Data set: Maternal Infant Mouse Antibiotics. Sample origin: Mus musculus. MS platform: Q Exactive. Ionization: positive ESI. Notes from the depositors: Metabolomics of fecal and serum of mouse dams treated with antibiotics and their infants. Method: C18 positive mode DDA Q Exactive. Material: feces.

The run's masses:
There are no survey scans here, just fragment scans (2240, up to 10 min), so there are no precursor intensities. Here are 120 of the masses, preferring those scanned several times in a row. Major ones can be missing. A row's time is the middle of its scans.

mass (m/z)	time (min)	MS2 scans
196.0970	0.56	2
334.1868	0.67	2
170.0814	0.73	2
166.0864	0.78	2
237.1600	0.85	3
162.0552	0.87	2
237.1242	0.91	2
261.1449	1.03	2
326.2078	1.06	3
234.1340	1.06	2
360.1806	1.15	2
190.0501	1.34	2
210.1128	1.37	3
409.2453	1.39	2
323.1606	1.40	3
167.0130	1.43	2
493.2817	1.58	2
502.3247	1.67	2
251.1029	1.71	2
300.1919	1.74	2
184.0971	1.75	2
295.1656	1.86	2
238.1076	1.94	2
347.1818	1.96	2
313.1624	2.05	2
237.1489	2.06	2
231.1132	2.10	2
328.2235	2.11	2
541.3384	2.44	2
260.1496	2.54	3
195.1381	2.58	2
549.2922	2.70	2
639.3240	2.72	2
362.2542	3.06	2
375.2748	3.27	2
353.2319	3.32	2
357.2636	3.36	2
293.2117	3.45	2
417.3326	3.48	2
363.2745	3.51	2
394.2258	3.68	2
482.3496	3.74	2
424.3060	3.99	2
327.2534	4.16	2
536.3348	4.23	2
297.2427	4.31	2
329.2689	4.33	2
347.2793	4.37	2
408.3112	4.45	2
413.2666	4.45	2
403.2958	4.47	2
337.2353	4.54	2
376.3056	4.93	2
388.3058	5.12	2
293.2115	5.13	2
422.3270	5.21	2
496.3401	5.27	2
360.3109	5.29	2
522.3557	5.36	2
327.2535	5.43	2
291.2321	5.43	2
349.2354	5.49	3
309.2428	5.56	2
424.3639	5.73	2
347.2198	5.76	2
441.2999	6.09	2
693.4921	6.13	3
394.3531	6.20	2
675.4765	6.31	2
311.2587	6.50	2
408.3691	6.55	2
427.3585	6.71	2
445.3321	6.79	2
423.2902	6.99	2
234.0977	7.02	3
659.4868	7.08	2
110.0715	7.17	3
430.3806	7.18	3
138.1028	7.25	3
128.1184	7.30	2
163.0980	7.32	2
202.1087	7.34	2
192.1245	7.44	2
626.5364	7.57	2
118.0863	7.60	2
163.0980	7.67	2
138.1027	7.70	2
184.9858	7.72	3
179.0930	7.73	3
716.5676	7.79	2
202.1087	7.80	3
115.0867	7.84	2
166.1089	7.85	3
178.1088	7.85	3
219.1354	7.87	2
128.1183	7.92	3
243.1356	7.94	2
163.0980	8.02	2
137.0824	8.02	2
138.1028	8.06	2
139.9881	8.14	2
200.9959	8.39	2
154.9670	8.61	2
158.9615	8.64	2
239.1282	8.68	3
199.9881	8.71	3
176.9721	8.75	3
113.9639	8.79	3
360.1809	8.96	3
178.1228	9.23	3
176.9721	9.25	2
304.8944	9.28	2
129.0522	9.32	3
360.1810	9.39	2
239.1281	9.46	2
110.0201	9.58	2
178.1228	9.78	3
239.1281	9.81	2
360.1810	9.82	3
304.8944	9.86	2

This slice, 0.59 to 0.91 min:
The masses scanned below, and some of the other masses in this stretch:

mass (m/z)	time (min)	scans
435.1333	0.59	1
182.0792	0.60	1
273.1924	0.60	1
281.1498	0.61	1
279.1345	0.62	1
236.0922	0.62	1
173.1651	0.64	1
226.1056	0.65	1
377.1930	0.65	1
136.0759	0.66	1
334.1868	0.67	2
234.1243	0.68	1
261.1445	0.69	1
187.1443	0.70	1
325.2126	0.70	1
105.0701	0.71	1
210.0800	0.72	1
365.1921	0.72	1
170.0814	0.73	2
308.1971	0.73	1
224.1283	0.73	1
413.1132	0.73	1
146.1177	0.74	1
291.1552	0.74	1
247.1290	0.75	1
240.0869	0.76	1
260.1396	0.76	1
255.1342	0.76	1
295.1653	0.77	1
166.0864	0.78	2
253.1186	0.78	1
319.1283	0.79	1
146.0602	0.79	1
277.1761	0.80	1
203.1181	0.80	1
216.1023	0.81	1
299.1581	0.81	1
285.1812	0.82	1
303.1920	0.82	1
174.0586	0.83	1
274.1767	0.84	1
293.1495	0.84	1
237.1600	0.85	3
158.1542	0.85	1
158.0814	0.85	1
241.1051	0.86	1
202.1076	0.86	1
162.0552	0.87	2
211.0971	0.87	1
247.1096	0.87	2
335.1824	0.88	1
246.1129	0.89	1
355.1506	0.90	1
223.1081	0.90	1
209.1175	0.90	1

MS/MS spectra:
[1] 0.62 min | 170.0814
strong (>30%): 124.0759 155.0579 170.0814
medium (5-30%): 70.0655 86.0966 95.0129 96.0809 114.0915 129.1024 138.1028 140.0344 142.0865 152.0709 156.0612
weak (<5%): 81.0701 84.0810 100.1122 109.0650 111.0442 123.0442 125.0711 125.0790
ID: Composition C8H12NO3+; not identified further.

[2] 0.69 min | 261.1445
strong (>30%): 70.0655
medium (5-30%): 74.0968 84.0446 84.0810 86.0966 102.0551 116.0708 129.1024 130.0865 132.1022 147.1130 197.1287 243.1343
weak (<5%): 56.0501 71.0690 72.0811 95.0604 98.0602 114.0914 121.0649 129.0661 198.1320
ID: Likely formula C11H20N2O5 ([M+H]+, ion C11H21N2O5+). Class: Carboxylic acids and derivatives.
Structure candidates for C11H20N2O5 [M+H]+, most likely first:
  Glu-Leu, CC(C)CC(NC(=O)C(N)CCC(=O)O)C(=O)O 6%
  glutamylisoleucine, CCC(C)C(NC(=O)C(N)CCC(=O)O)C(=O)O 5%
  gamma-Glutamylleucine, CC(C)CC(NC(=O)CCC(N)C(=O)O)C(=O)O 4%
  other 85%

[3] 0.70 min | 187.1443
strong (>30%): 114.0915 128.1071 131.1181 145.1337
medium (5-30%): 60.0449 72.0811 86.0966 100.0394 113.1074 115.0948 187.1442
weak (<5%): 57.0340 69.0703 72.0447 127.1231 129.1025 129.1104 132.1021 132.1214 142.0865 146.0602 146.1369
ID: Fragment formulas: 131.1181 C6H15N2O+, 128.1071 C7H14NO+, 114.0915 C6H12NO+. Composition C9H19N2O2+; not identified further. Class: Carboxylic acids and derivatives.

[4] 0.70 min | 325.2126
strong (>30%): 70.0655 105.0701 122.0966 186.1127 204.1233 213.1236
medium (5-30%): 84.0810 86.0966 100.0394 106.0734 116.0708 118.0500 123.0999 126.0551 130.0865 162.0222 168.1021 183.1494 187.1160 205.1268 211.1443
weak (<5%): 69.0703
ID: Peaks explained: 186.1127 C9H16NO3+, 122.0966 C8H12N+. Best ion formula, uncertain: C17H29N2O4+.

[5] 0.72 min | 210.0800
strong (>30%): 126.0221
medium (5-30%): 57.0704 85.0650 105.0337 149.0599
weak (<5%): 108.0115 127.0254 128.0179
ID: Likely formula C7H15NO4S ([M+H]+, ion C7H16NO4S+). Class: Fatty Acyls.

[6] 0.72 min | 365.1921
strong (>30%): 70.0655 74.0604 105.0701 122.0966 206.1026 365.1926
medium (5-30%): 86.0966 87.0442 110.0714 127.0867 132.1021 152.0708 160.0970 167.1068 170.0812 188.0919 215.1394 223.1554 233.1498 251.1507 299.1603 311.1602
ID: Likely formula C15H28N2O8 ([M+H]+, ion C15H29N2O8+).

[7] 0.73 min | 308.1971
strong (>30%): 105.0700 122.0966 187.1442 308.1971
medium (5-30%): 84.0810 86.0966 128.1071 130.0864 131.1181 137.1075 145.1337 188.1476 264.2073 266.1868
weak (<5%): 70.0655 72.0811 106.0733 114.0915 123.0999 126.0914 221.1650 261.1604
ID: Assigned ions: 187.1442 C9H19N2O2+, 145.1337 C7H17N2O+, 137.1075 C8H13N2+, 128.1071 C7H14NO+, 122.0966 C8H12N+, 105.0700 C8H9+. Composition C16H26N3O3+; not identified further.

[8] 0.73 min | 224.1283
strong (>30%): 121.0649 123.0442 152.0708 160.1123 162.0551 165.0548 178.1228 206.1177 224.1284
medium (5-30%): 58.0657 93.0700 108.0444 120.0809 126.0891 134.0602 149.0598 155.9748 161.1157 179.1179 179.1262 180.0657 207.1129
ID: Composition C12H18NO3+; not identified further. Class: Carboxylic acids and derivatives.

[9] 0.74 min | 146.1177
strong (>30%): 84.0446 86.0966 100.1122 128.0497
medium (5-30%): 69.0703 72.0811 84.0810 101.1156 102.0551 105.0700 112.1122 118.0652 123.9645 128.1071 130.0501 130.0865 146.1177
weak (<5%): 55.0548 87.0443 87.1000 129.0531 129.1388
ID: Composition C7H16NO2+; not identified further. Class: Carboxylic acids and derivatives.

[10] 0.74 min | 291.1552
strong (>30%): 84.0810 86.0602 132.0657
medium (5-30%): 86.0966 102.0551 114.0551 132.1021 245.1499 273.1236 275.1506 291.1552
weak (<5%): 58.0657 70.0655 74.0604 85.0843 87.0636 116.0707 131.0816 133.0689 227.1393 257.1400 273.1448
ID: Likely formula C12H22N2O6 ([M+H]+, ion C12H23N2O6+). Class: Carboxylic acids and derivatives.

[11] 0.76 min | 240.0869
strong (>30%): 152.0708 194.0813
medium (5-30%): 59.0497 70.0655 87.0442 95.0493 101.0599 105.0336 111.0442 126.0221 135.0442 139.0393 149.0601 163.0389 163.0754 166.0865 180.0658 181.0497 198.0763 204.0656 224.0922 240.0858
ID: [M+H]+ of C11H13NO5. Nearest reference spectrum N-Acetyl-3-hydroxy-L-tyrosine, CC(=O)NC(Cc1ccc(O)c(O)c1)C(=O)O; the fit is partial, so an isomer is as likely. Class: Organic acids and derivatives / Carboxylic acids and derivatives.

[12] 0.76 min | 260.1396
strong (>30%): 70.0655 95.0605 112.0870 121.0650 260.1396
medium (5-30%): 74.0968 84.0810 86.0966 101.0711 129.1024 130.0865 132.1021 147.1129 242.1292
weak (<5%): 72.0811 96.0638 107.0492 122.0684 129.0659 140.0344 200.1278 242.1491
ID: Assigned product ions: 129.1024 C6H13N2O+, 121.0650 C8H9O+, 112.0870 C5H10N3+, 95.0605 C5H7N2+, 84.0810 C5H10N+, 70.0655 C4H8N+. Likely formula C14H17N3O2 ([M+H]+, ion C14H18N3O2+).
Structure candidates for C14H17N3O2 [M+H]+, most likely first:
  O=C(CCc1ccccc1O)NCCc1cnc[nH]1 19%
  other 81%

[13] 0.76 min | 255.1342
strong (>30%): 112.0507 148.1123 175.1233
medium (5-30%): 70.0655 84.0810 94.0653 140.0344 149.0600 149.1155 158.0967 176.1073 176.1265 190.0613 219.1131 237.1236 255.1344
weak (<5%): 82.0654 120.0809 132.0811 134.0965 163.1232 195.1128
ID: Composition C12H19N2O4+; not identified further.

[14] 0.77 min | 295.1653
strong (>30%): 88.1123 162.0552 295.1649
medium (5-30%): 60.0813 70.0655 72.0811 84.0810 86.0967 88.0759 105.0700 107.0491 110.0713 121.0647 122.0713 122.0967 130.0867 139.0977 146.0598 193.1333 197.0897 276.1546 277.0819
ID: Fragments: 162.0552 C9H8NO2+, 88.1123 C5H14N+, 88.0759 C4H10NO+, 84.0810 C5H10N+, 72.0811 C4H10N+, 70.0655 C4H8N+. Likely formula C15H22N2O4 ([M+H]+, ion C15H23N2O4+).

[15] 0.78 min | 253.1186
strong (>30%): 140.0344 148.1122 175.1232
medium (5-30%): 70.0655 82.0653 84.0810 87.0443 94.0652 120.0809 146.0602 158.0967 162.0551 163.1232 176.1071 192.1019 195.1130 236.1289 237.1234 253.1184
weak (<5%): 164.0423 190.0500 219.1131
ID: Best ion formula, uncertain: C12H17N2O4+.

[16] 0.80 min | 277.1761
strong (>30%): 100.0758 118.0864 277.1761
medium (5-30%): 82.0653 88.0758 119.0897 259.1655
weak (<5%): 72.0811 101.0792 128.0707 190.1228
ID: Likely formula C12H24N2O5 ([M+H]+, ion C12H25N2O5+). Class: Carboxylic acids and derivatives.

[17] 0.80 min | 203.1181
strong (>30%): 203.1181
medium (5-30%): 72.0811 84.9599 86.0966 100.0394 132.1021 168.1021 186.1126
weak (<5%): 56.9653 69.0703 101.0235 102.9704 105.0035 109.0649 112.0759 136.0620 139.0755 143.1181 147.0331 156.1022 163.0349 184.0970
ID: By mass alone: 136.0620 C5H6N5+, 109.0649 C7H9O+, 69.0703 C5H9+.

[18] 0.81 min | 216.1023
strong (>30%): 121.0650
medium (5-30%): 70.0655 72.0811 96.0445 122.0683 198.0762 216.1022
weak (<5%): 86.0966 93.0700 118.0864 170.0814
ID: Composition C13H14NO2+; not identified further.

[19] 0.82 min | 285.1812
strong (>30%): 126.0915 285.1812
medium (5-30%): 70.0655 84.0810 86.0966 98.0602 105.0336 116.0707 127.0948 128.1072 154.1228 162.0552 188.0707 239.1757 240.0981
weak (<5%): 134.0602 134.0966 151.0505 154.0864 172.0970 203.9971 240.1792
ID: Fragment formulas: 239.1757 C13H23N2O2+, 126.0915 C7H12NO+, 105.0336 C7H5O+, 98.0602 C5H8NO+, 86.0966 C5H12N+, 84.0810 C5H10N+. Composition C14H25N2O4+; not identified further.

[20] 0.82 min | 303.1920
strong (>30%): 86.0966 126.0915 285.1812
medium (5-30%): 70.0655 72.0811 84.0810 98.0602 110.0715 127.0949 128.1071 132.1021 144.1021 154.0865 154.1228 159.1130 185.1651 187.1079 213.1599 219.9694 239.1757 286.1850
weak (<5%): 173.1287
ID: Likely formula C14H26N2O5 ([M+H]+, ion C14H27N2O5+). Class: Carboxylic acids and derivatives.

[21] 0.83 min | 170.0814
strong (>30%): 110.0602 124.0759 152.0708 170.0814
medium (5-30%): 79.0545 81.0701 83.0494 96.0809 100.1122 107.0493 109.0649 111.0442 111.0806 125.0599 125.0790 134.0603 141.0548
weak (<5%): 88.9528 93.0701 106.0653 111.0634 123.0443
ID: Assigned ions: 152.0708 C8H10NO2+, 124.0759 C7H10NO+, 110.0602 C6H8NO+. Composition C8H12NO3+; not identified further.

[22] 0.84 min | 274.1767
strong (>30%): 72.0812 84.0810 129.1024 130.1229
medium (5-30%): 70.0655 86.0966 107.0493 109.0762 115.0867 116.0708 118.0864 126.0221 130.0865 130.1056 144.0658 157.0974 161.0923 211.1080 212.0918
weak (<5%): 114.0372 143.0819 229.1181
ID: Likely formula C12H23N3O4 ([M+H]+, ion C12H24N3O4+). A better scan would help confirm this.

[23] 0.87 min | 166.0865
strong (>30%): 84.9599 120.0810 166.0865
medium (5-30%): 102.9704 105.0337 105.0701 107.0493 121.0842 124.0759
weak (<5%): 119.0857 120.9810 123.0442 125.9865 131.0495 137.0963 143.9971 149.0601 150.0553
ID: Assigned product ions: 124.0759 C7H10NO+, 120.0810 C8H10N+, 107.0493 C7H7O+, 105.0701 C8H9+. Composition C9H12NO2+; not identified further. Possibly formed in the source.

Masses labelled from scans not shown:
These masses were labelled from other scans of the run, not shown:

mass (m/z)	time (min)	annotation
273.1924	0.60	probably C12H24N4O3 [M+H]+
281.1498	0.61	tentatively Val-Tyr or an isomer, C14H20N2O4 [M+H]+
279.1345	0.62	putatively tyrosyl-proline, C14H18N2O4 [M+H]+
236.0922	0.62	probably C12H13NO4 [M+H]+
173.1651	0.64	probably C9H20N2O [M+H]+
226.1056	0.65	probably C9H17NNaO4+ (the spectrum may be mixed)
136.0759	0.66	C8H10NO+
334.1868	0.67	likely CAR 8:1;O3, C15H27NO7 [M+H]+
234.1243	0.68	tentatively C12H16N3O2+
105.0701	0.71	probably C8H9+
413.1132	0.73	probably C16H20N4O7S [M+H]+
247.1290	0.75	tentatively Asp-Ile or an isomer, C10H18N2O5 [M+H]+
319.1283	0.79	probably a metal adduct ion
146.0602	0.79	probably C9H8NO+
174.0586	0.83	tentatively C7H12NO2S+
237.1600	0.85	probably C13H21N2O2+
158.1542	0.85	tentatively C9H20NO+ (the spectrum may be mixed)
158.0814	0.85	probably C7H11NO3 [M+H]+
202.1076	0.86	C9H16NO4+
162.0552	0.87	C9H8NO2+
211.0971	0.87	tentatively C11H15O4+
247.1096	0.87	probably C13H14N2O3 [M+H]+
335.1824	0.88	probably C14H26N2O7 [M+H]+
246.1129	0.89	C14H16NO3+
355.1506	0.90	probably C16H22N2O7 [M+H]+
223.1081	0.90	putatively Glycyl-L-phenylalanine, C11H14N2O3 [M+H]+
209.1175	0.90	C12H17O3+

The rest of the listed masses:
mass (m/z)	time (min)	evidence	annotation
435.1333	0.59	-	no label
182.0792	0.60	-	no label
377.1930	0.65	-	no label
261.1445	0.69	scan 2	probably C11H20N2O5 [M+H]+
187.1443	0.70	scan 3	C9H19N2O2+
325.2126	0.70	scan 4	tentatively C17H29N2O4+
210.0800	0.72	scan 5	probably C7H15NO4S [M+H]+
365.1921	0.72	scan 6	probably C15H28N2O8 [M+H]+
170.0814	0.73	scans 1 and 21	C8H12NO3+
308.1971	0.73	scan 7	C16H26N3O3+
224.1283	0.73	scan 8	C12H18NO3+
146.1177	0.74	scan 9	C7H16NO2+
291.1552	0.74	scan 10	probably C12H22N2O6 [M+H]+
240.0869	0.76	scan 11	tentatively N-Acetyl-3-hydroxy-L-tyrosine or an isomer, C11H13NO5 [M+H]+
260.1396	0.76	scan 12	probably C14H17N3O2 [M+H]+
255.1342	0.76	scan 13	C12H19N2O4+
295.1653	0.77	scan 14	probably C15H22N2O4 [M+H]+
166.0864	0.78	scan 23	probably C9H12NO2+
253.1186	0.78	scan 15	tentatively C12H17N2O4+
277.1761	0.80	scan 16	probably C12H24N2O5 [M+H]+
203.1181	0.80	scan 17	no label
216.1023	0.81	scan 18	C13H14NO2+
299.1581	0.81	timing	probably [M+Na]+ of the molecule that gives 277.1761 (C12H24N2O5)
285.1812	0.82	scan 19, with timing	probably [M+H-H2O]+ of the molecule that gives 303.1920 (C14H26N2O5)
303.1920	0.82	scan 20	probably C14H26N2O5 [M+H]+
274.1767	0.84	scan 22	probably C12H23N3O4 [M+H]+
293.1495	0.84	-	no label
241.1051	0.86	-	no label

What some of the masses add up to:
- At 0.80 min, 2 masses probably come from one molecule, C12H24N2O5: 277.1761 [M+H]+ and 299.1581 [M+Na]+.
- At 0.82 min, 2 masses probably come from one molecule, C14H26N2O5: 303.1920 [M+H]+ and 285.1812 [M+H-H2O]+.